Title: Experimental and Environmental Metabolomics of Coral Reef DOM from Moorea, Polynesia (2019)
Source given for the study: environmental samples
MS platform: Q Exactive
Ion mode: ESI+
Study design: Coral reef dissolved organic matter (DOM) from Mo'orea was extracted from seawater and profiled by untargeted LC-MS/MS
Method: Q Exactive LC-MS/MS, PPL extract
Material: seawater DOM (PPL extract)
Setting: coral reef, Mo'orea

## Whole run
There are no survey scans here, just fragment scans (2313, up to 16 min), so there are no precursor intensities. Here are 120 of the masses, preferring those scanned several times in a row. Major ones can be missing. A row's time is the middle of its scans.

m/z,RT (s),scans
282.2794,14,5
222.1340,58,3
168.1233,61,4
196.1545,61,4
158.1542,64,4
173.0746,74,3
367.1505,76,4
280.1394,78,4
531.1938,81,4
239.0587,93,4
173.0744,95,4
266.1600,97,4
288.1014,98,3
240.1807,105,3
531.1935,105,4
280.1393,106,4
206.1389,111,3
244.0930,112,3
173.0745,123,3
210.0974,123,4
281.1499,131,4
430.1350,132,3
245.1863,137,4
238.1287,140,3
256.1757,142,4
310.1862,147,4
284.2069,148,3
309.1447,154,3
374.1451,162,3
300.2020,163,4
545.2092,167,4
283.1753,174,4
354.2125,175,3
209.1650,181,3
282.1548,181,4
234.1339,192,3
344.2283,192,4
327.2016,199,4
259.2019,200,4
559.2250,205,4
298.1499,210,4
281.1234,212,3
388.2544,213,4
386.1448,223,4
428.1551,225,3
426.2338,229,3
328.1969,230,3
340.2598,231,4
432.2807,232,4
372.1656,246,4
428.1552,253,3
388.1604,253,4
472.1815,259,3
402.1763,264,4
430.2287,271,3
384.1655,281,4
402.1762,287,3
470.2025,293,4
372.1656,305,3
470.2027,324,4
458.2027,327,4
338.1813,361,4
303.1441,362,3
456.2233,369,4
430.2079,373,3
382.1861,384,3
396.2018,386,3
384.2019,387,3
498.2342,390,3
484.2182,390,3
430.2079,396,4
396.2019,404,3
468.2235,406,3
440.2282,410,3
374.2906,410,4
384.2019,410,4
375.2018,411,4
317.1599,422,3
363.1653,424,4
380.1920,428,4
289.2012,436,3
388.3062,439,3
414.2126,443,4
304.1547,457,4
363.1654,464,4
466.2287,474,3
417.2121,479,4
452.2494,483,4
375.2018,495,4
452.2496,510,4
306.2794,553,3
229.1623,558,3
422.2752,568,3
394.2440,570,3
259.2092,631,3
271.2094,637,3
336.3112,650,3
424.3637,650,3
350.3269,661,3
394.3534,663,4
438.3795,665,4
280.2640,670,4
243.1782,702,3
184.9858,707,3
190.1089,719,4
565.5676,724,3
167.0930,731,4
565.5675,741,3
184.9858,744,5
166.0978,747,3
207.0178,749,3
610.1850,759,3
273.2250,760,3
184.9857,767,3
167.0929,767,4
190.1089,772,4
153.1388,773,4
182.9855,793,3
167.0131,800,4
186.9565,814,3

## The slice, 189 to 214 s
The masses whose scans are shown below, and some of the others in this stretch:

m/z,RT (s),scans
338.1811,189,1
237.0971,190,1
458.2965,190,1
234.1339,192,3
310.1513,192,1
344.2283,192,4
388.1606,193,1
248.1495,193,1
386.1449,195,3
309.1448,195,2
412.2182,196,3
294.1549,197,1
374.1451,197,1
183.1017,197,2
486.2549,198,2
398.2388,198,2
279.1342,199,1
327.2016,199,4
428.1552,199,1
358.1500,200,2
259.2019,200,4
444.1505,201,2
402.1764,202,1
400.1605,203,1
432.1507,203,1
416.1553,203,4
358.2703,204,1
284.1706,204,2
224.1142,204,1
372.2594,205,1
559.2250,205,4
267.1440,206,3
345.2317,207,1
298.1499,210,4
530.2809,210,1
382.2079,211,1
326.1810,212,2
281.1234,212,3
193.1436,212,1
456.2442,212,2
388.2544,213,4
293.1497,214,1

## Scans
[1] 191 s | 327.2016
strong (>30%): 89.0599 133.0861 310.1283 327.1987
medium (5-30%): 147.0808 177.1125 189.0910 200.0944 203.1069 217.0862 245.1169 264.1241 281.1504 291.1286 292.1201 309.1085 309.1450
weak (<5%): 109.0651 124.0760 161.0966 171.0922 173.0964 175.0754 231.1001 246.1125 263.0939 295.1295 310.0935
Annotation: [M+H]+ of C14H30O8; a weak lead is heptaethylene glycol, OCCOCCOCCOCCOCCOCCOCCO or something close to it.
Fragment ions: 89.0599 C4H9O2+; 109.0651 C7H9O+; 133.0861 C6H13O3+ (C8H18O5 lost); 147.0808 C10H11O+; 161.0966 C11H13O+; 173.0964 C12H13O+; 175.0754 C11H11O2+; 177.1125 C8H17O4+ (C6H14O4 lost); 327.1987 C14H31O8+ (precursor)
Structure candidates for C14H30O8 [M+H]+, most likely first: heptaethylene glycol, OCCOCCOCCOCCOCCOCCOCCO, p=0.13; other, p=0.87

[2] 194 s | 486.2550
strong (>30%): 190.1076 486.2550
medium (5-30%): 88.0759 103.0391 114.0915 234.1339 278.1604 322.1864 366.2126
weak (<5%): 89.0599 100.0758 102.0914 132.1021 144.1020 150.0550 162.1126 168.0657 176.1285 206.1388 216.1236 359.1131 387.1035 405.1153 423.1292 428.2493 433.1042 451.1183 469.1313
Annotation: Formula candidates: C20H40NO12+ 0.79. If C20H40NO12+: fragment formulas: 428.2493 C18H38NO10+, 366.2126 C16H32NO8+, 322.1864 C14H28NO7+, 278.1604 C12H24NO6+, 234.1339 C10H20NO5+, 216.1236 C10H18NO4+, 190.1076 C8H16NO4+, 176.1285 C8H18NO3+, 168.0657 C8H10NO3+, 162.1126 C7H16NO3+, 150.0550 C8H8NO2+, 103.0391 C4H7O3+, 89.0599 C4H9O2+.

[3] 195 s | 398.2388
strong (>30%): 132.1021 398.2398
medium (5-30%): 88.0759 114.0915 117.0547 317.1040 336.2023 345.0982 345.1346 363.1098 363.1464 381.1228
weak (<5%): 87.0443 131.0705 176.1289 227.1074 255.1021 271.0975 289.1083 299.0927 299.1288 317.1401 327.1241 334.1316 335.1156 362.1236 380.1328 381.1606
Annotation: Tentative composition C17H36NO9+.
Fragment ions: 88.0759 C4H10NO+; 114.0915 C6H12NO+; 117.0547 C5H9O3+; 132.1021 C6H14NO2+; 336.2023 C15H30NO7+ (C2H6O2 lost); 398.2398 C17H36NO9+ (precursor)
Structure candidates for C17H35NO9 [M+H]+, most likely first: NCCOCCOCCOCCOCCOCCOCCOCCC(=O)O, p=0.29; COC(=O)COCCOCCOCCOCCOCCOCCOCCN, p=0.10; other, p=0.61

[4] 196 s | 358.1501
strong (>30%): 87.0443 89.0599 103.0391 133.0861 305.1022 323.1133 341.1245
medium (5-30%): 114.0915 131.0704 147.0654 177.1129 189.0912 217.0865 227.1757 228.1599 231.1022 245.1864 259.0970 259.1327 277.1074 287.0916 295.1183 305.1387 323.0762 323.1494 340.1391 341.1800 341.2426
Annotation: Ion formula C16H24NO8+; adduct and structure open.
Fragment ions: 87.0443 C4H7O2+; 89.0599 C4H9O2+; 103.0391 C4H7O3+; 131.0704 C6H11O3+; 133.0861 C6H13O3+; 147.0654 C6H11O4+; 177.1129 C8H17O4+ (C8H7NO4 lost); 189.0912 C12H13O2+ (C4H11NO6 lost); 217.0865 C13H13O3+; 228.1599 C12H22NO3+ (C4H2O5 lost); 231.1022 C14H15O3+; 259.0970 C15H15O4+; 277.1074 C15H17O5+; 287.0916 C16H15O5+; 295.1183 C15H19O6+ (CH5NO2 lost); 305.1022 C16H17O6+ (2 H2O + NH3 lost); 323.1133 C16H19O7+ (H2O + NH3 lost); 340.1391 C16H22NO7+ (H2O lost); 341.1245 C16H21O8+ (NH3 lost)

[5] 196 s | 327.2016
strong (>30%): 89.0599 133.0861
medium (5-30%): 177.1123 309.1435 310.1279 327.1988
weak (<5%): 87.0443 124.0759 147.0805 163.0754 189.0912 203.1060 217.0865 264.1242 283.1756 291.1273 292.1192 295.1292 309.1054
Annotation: [M+H]+ of C14H30O8; a weak lead is heptaethylene glycol, OCCOCCOCCOCCOCCOCCOCCO or something close to it.
Fragment ions: 89.0599 C4H9O2+; 133.0861 C6H13O3+ (C8H18O5 lost); 177.1123 C8H17O4+ (C6H14O4 lost); 327.1988 C14H31O8+ (precursor)
Structure candidates for C14H30O8 [M+H]+, most likely first: heptaethylene glycol, OCCOCCOCCOCCOCCOCCOCCO, p=0.14; other, p=0.86

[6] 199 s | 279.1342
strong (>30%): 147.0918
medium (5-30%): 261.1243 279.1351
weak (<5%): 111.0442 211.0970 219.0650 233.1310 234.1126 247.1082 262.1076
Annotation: [M+H]+ of C14H18N2O4; best candidate, uncertain: alpha-ribazole, Cc1cc2ncn(C3OC(CO)C(O)C3O)c2cc1C.
Fragment ions: 147.0918 C9H11N2+ (C5H8O4 lost); 261.1243 C14H17N2O3+ (H2O lost); 279.1351 C14H19N2O4+ (precursor)
Structure candidates for C14H18N2O4 [M+H]+, most likely first: alpha-ribazole, Cc1cc2ncn(C3OC(CO)C(O)C3O)c2cc1C, p=0.66; other, p=0.34

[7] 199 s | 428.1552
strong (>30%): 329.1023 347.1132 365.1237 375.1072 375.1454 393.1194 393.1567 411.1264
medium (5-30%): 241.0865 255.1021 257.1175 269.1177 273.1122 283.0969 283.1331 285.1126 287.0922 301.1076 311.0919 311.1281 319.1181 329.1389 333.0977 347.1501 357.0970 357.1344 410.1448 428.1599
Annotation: Ion C19H26NO10+, likely [M+NH4]+ of C19H22O10; structure open.
Fragment ions: 255.1021 C16H15O3+; 257.1175 C16H17O3+ (C3H9NO7 lost); 269.1177 C17H17O3+; 273.1122 C16H17O4+ (C3H9NO6 lost); 283.0969 C17H15O4+; 283.1331 C18H19O3+; 285.1126 C17H17O4+; 287.0922 C16H15O5+; 301.1076 C17H17O5+; 311.0919 C18H15O5+; 319.1181 C17H19O6+ (C2H7NO4 lost); 329.1023 C18H17O6+; 333.0977 C17H17O7+; 347.1132 C18H19O7+; 357.0970 C19H17O7+; 365.1237 C18H21O8+ (CH5NO2 lost); 375.1072 C19H19O8+ (2 H2O + NH3 lost); 393.1194 C19H21O9+ (H2O + NH3 lost); 410.1448 C19H24NO9+ (H2O lost); 428.1599 C19H26NO10+ (precursor)

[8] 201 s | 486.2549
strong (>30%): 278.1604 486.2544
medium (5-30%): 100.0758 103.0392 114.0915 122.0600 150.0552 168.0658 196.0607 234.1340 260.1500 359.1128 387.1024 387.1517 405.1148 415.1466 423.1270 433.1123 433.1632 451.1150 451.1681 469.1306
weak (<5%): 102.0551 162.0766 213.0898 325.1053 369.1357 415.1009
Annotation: Low-mass fragments fit 168.0658 C8H10NO3+, 162.0766 C6H12NO4+, 122.0600 C7H8NO+, 114.0915 C6H12NO+, 103.0392 C4H7O3+, 102.0551 C4H8NO2+, 100.0758 C5H10NO+.

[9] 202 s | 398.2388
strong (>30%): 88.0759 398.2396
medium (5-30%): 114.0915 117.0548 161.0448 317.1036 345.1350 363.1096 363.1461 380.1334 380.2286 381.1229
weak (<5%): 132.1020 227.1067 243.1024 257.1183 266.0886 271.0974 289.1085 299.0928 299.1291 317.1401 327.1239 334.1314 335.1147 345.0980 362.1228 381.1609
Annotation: Tentative composition C17H36NO9+.
Fragment ions: 88.0759 C4H10NO+; 114.0915 C6H12NO+; 117.0548 C5H9O3+; 132.1020 C6H14NO2+; 161.0448 C6H9O5+; 380.2286 C17H34NO8+ (H2O lost); 398.2396 C17H36NO9+ (precursor)
Structure candidates for C17H35NO9 [M+H]+, most likely first: NCCOCCOCCOCCOCCOCCOCCOCCC(=O)O, p=0.32; COC(=O)COCCOCCOCCOCCOCCOCCOCCN, p=0.17; CCCC(O)C(OC)OC(CNC)COC1OC(COC)C(O)C(O)C1O, p=0.03; other, p=0.48

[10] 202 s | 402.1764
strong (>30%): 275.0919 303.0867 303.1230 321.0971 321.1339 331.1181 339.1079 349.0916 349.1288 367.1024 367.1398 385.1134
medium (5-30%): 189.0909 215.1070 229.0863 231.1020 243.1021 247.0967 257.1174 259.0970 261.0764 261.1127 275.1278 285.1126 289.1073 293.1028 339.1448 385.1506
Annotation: Ion C18H28NO9+, likely [M+NH4]+ of C18H24O9; structure open.
Fragment ions: 189.0909 C12H13O2+; 215.1070 C14H15O2+; 243.1021 C15H15O3+; 257.1174 C16H17O3+; 259.0970 C15H15O4+; 261.1127 C15H17O4+; 275.0919 C15H15O5+; 275.1278 C16H19O4+; 285.1126 C17H17O4+; 289.1073 C16H17O5+; 293.1028 C15H17O6+; 303.0867 C16H15O6+; 303.1230 C17H19O5+; 321.0971 C16H17O7+; 321.1339 C17H21O6+; 331.1181 C18H19O6+; 339.1079 C16H19O8+; 339.1448 C17H23O7+ (CH5NO2 lost); 349.1288 C18H21O7+ (2 H2O + NH3 lost); 367.1398 C18H23O8+ (H2O + NH3 lost); 385.1506 C18H25O9+ (NH3 lost)

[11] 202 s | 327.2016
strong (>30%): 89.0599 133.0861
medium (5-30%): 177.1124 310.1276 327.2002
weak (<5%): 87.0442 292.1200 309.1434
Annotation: Likely heptaethylene glycol, OCCOCCOCCOCCOCCOCCOCCO or a close isomer (C14H30O8, [M+H]+).
Fragment ions: 89.0599 C4H9O2+; 133.0861 C6H13O3+ (C8H18O5 lost); 177.1124 C8H17O4+ (C6H14O4 lost); 327.2002 C14H31O8+ (precursor)
Structure candidates for C14H30O8 [M+H]+, most likely first: heptaethylene glycol, OCCOCCOCCOCCOCCOCCOCCO, p=0.14; other, p=0.86

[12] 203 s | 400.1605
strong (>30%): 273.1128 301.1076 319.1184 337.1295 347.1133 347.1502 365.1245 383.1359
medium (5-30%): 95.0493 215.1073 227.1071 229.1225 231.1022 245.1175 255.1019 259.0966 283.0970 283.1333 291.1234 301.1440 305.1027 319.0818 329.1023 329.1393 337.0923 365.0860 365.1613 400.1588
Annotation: Ion formula C18H26NO9+; adduct and structure open.
Fragment ions: 95.0493 C6H7O+; 215.1073 C14H15O2+ (C4H11NO7 lost); 227.1071 C15H15O2+; 229.1225 C15H17O2+ (C3H9NO7 lost); 231.1022 C14H15O3+ (C4H11NO6 lost); 245.1175 C15H17O3+ (C3H9NO6 lost); 255.1019 C16H15O3+; 259.0966 C15H15O4+; 273.1128 C16H17O4+; 283.0970 C17H15O4+; 291.1234 C16H19O5+ (C2H7NO4 lost); 301.1076 C17H17O5+; 305.1027 C16H17O6+; 319.0818 C16H15O7+; 319.1184 C17H19O6+; 329.1023 C18H17O6+; 337.0923 C16H17O8+; 337.1295 C17H21O7+ (CH5NO2 lost); 347.1133 C18H19O7+ (2 H2O + NH3 lost); 365.1245 C18H21O8+ (H2O + NH3 lost); 400.1588 C18H26NO9+ (precursor)

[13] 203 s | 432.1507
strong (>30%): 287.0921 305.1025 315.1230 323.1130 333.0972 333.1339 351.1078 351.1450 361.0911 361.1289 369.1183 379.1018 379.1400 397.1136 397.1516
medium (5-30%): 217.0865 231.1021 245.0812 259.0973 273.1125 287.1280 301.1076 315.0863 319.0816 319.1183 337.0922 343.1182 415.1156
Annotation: Ion C18H26NO11+, likely [M+NH4]+ of C18H22O11; structure open.
Fragment ions: 217.0865 C13H13O3+; 231.1021 C14H15O3+; 259.0973 C15H15O4+; 273.1125 C16H17O4+; 287.0921 C16H15O5+; 287.1280 C17H19O4+; 301.1076 C17H17O5+; 305.1025 C16H17O6+; 315.0863 C17H15O6+; 319.0816 C16H15O7+; 319.1183 C17H19O6+; 323.1130 C16H19O7+ (C2H7NO4 lost); 333.0972 C17H17O7+; 337.0922 C16H17O8+; 351.1078 C17H19O8+; 361.0911 C18H17O8+; 369.1183 C17H21O9+ (CH5NO2 lost); 379.1018 C18H19O9+ (2 H2O + NH3 lost); 397.1136 C18H21O10+ (H2O + NH3 lost)

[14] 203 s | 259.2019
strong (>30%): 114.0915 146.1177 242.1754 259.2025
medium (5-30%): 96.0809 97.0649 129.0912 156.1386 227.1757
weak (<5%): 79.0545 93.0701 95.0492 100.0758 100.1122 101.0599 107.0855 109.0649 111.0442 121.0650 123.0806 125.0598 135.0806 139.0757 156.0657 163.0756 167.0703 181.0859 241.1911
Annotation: Ion C13H27N2O3+, likely [M+H]+ of C13H26N2O3; structure open.
Fragment ions: 79.0545 C6H7+; 96.0809 C6H10N+ (C7H17NO3 lost); 97.0649 C6H9O+ (C7H18N2O2 lost); 100.0758 C5H10NO+ (C8H17NO2 lost); 101.0599 C5H9O2+ (C8H18N2O lost); 114.0915 C6H12NO+ (C7H15NO2 lost); 125.0598 C7H9O2+; 129.0912 C7H13O2+ (C6H14N2O lost); 139.0757 C8H11O2+; 146.1177 C7H16NO2+ (C6H11NO lost); 156.1386 C9H18NO+ (C4H9NO2 lost); 227.1757 C12H23N2O2+ (CH4O lost); 242.1754 C13H24NO3+ (NH3 lost); 259.2025 C13H27N2O3+ (precursor)

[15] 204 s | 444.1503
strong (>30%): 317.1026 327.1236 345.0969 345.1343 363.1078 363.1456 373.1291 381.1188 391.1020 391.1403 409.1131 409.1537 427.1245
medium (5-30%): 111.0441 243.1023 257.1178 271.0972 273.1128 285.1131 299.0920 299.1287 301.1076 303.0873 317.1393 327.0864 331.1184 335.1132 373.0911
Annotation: Ion C19H26NO11+, likely [M+NH4]+ of C19H22O11; structure open.
Fragment ions: 111.0441 C6H7O2+; 243.1023 C15H15O3+; 257.1178 C16H17O3+ (C3H9NO8 lost); 271.0972 C16H15O4+; 273.1128 C16H17O4+ (C3H9NO7 lost); 285.1131 C17H17O4+; 299.0920 C17H15O5+; 299.1287 C18H19O4+; 301.1076 C17H17O5+; 303.0873 C16H15O6+; 317.1026 C17H17O6+; 317.1393 C18H21O5+ (CH5NO6 lost); 327.0864 C18H15O6+; 331.1184 C18H19O6+; 335.1132 C17H19O7+ (C2H7NO4 lost); 345.0969 C18H17O7+; 363.1078 C18H19O8+; 373.0911 C19H17O8+; 381.1188 C18H21O9+ (CH5NO2 lost); 391.1020 C19H19O9+ (2 H2O + NH3 lost); 409.1131 C19H21O10+ (H2O + NH3 lost); 427.1245 C19H23O11+ (NH3 lost)

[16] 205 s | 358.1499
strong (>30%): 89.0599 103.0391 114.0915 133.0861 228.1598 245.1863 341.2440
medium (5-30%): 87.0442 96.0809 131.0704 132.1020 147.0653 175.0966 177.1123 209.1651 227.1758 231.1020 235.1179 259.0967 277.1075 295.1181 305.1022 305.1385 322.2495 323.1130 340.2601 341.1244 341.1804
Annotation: Ion formula C16H24NO8+; adduct and structure open.
Fragment ions: 87.0442 C4H7O2+; 89.0599 C4H9O2+; 103.0391 C4H7O3+; 131.0704 C6H11O3+; 133.0861 C6H13O3+; 147.0653 C6H11O4+; 175.0966 C8H15O4+ (C8H9NO4 lost); 177.1123 C8H17O4+ (C8H7NO4 lost); 228.1598 C12H22NO3+ (C4H2O5 lost); 231.1020 C14H15O3+; 235.1179 C10H19O6+ (C6H5NO2 lost); 259.0967 C15H15O4+; 277.1075 C15H17O5+; 295.1181 C15H19O6+ (CH5NO2 lost); 305.1022 C16H17O6+ (2 H2O + NH3 lost); 323.1130 C16H19O7+ (H2O + NH3 lost); 341.1244 C16H21O8+ (NH3 lost)

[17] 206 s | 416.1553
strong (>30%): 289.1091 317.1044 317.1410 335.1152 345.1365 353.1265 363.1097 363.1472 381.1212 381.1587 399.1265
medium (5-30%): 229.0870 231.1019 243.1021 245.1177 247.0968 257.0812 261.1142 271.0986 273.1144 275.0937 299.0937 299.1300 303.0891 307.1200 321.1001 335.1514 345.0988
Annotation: Ion formula C18H26NO10+; adduct and structure open. A better scan would help confirm this.

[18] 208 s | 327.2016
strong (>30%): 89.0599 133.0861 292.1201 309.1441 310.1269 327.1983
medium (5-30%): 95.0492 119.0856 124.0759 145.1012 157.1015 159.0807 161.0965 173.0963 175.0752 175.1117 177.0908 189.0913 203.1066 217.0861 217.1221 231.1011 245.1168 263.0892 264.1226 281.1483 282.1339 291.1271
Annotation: Low-mass fragments fit 133.0861 C6H13O3+, 124.0759 C7H10NO+, 119.0856 C9H11+, 95.0492 C6H7O+, 89.0599 C4H9O2+. Often a marker: 133.0861 (polyethylene glycol unit), 89.0599 (polyethylene glycol unit); isomers are possible.

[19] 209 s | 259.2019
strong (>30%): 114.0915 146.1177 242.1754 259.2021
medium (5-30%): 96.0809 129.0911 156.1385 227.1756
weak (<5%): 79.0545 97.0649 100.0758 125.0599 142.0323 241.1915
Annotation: Ion C13H27N2O3+, likely [M+H]+ of C13H26N2O3; structure open.
Fragment ions: 96.0809 C6H10N+ (C7H17NO3 lost); 114.0915 C6H12NO+ (C7H15NO2 lost); 129.0911 C7H13O2+ (C6H14N2O lost); 146.1177 C7H16NO2+ (C6H11NO lost); 156.1385 C9H18NO+ (C4H9NO2 lost); 227.1756 C12H23N2O2+ (CH4O lost); 241.1915 C13H25N2O2+ (H2O lost); 242.1754 C13H24NO3+ (NH3 lost); 259.2021 C13H27N2O3+ (precursor)
Structure candidates for C13H26N2O3 [M+H]+, most likely first: methyl 6-(6-aminohexanoylamino)hexanoate, COC(=O)CCCCCNC(=O)CCCCCN (in silico), p=0.21; other, p=0.79

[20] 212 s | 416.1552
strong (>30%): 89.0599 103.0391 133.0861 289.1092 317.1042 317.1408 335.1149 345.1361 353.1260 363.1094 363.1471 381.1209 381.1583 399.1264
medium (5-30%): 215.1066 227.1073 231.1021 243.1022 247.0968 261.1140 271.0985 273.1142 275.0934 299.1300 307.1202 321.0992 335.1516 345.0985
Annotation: Ion formula C18H26NO10+; adduct and structure open. A better scan would help confirm this.

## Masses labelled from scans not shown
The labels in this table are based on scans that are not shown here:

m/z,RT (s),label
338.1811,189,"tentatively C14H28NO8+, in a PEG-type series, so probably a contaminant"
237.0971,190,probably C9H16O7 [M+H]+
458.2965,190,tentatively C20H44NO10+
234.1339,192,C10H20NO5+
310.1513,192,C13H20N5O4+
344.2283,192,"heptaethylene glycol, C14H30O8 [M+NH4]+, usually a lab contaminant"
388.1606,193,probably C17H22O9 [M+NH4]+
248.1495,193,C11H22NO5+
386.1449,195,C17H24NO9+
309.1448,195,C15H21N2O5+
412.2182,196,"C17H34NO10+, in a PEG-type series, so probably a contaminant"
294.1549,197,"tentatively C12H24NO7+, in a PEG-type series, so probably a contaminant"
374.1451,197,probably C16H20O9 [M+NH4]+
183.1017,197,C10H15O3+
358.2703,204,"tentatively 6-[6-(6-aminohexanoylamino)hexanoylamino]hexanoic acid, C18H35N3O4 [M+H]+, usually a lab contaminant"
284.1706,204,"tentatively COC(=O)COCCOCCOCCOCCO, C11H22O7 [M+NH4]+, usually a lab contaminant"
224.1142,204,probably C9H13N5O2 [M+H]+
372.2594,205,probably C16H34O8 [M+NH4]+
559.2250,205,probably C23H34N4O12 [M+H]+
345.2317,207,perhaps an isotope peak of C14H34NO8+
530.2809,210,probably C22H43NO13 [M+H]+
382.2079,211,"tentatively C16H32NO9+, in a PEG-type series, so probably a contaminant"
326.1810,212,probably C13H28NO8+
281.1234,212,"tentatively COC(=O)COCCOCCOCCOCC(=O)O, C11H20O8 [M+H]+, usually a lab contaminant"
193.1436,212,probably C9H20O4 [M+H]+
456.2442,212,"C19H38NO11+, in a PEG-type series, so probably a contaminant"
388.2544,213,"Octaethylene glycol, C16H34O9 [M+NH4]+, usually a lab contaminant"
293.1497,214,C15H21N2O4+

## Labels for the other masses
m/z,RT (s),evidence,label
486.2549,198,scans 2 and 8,unknown
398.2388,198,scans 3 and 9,tentatively C17H36NO9+
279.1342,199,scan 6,"tentatively alpha-ribazole, C14H18N2O4 [M+H]+"
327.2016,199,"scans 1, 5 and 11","likely heptaethylene glycol or an isomer, C14H30O8 [M+H]+, usually a lab contaminant"
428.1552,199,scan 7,probably C19H22O10 [M+NH4]+
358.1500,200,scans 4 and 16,C16H24NO8+
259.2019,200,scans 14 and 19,probably C13H26N2O3 [M+H]+
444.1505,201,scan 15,probably C19H22O11 [M+NH4]+
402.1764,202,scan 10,probably C18H24O9 [M+NH4]+
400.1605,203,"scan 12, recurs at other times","C18H26NO9+ (perhaps background, or a peak's tail)"
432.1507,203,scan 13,probably C18H22O11 [M+NH4]+
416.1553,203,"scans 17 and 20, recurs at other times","probably C18H26NO10+ (perhaps background, or a peak's tail)"
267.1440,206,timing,"probably [M+H]+ of the molecule that gives 284.1706 (tentatively COC(=O)COCCOCCOCCOCCO), usually a lab contaminant"
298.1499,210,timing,"probably [M+NH4]+ of the molecule that gives 281.1234 (tentatively COC(=O)COCCOCCOCCOCC(=O)O), usually a lab contaminant"

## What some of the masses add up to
- At 204 s, 2 masses probably come from one molecule, tentatively COC(=O)COCCOCCOCCOCCO (C11H22O7), usually a lab contaminant: 284.1706 [M+NH4]+ and 267.1440 [M+H]+.
- At 212 s, 2 masses probably come from one molecule, tentatively COC(=O)COCCOCCOCCOCC(=O)O (C11H20O8), usually a lab contaminant: 281.1234 [M+H]+ and 298.1499 [M+NH4]+.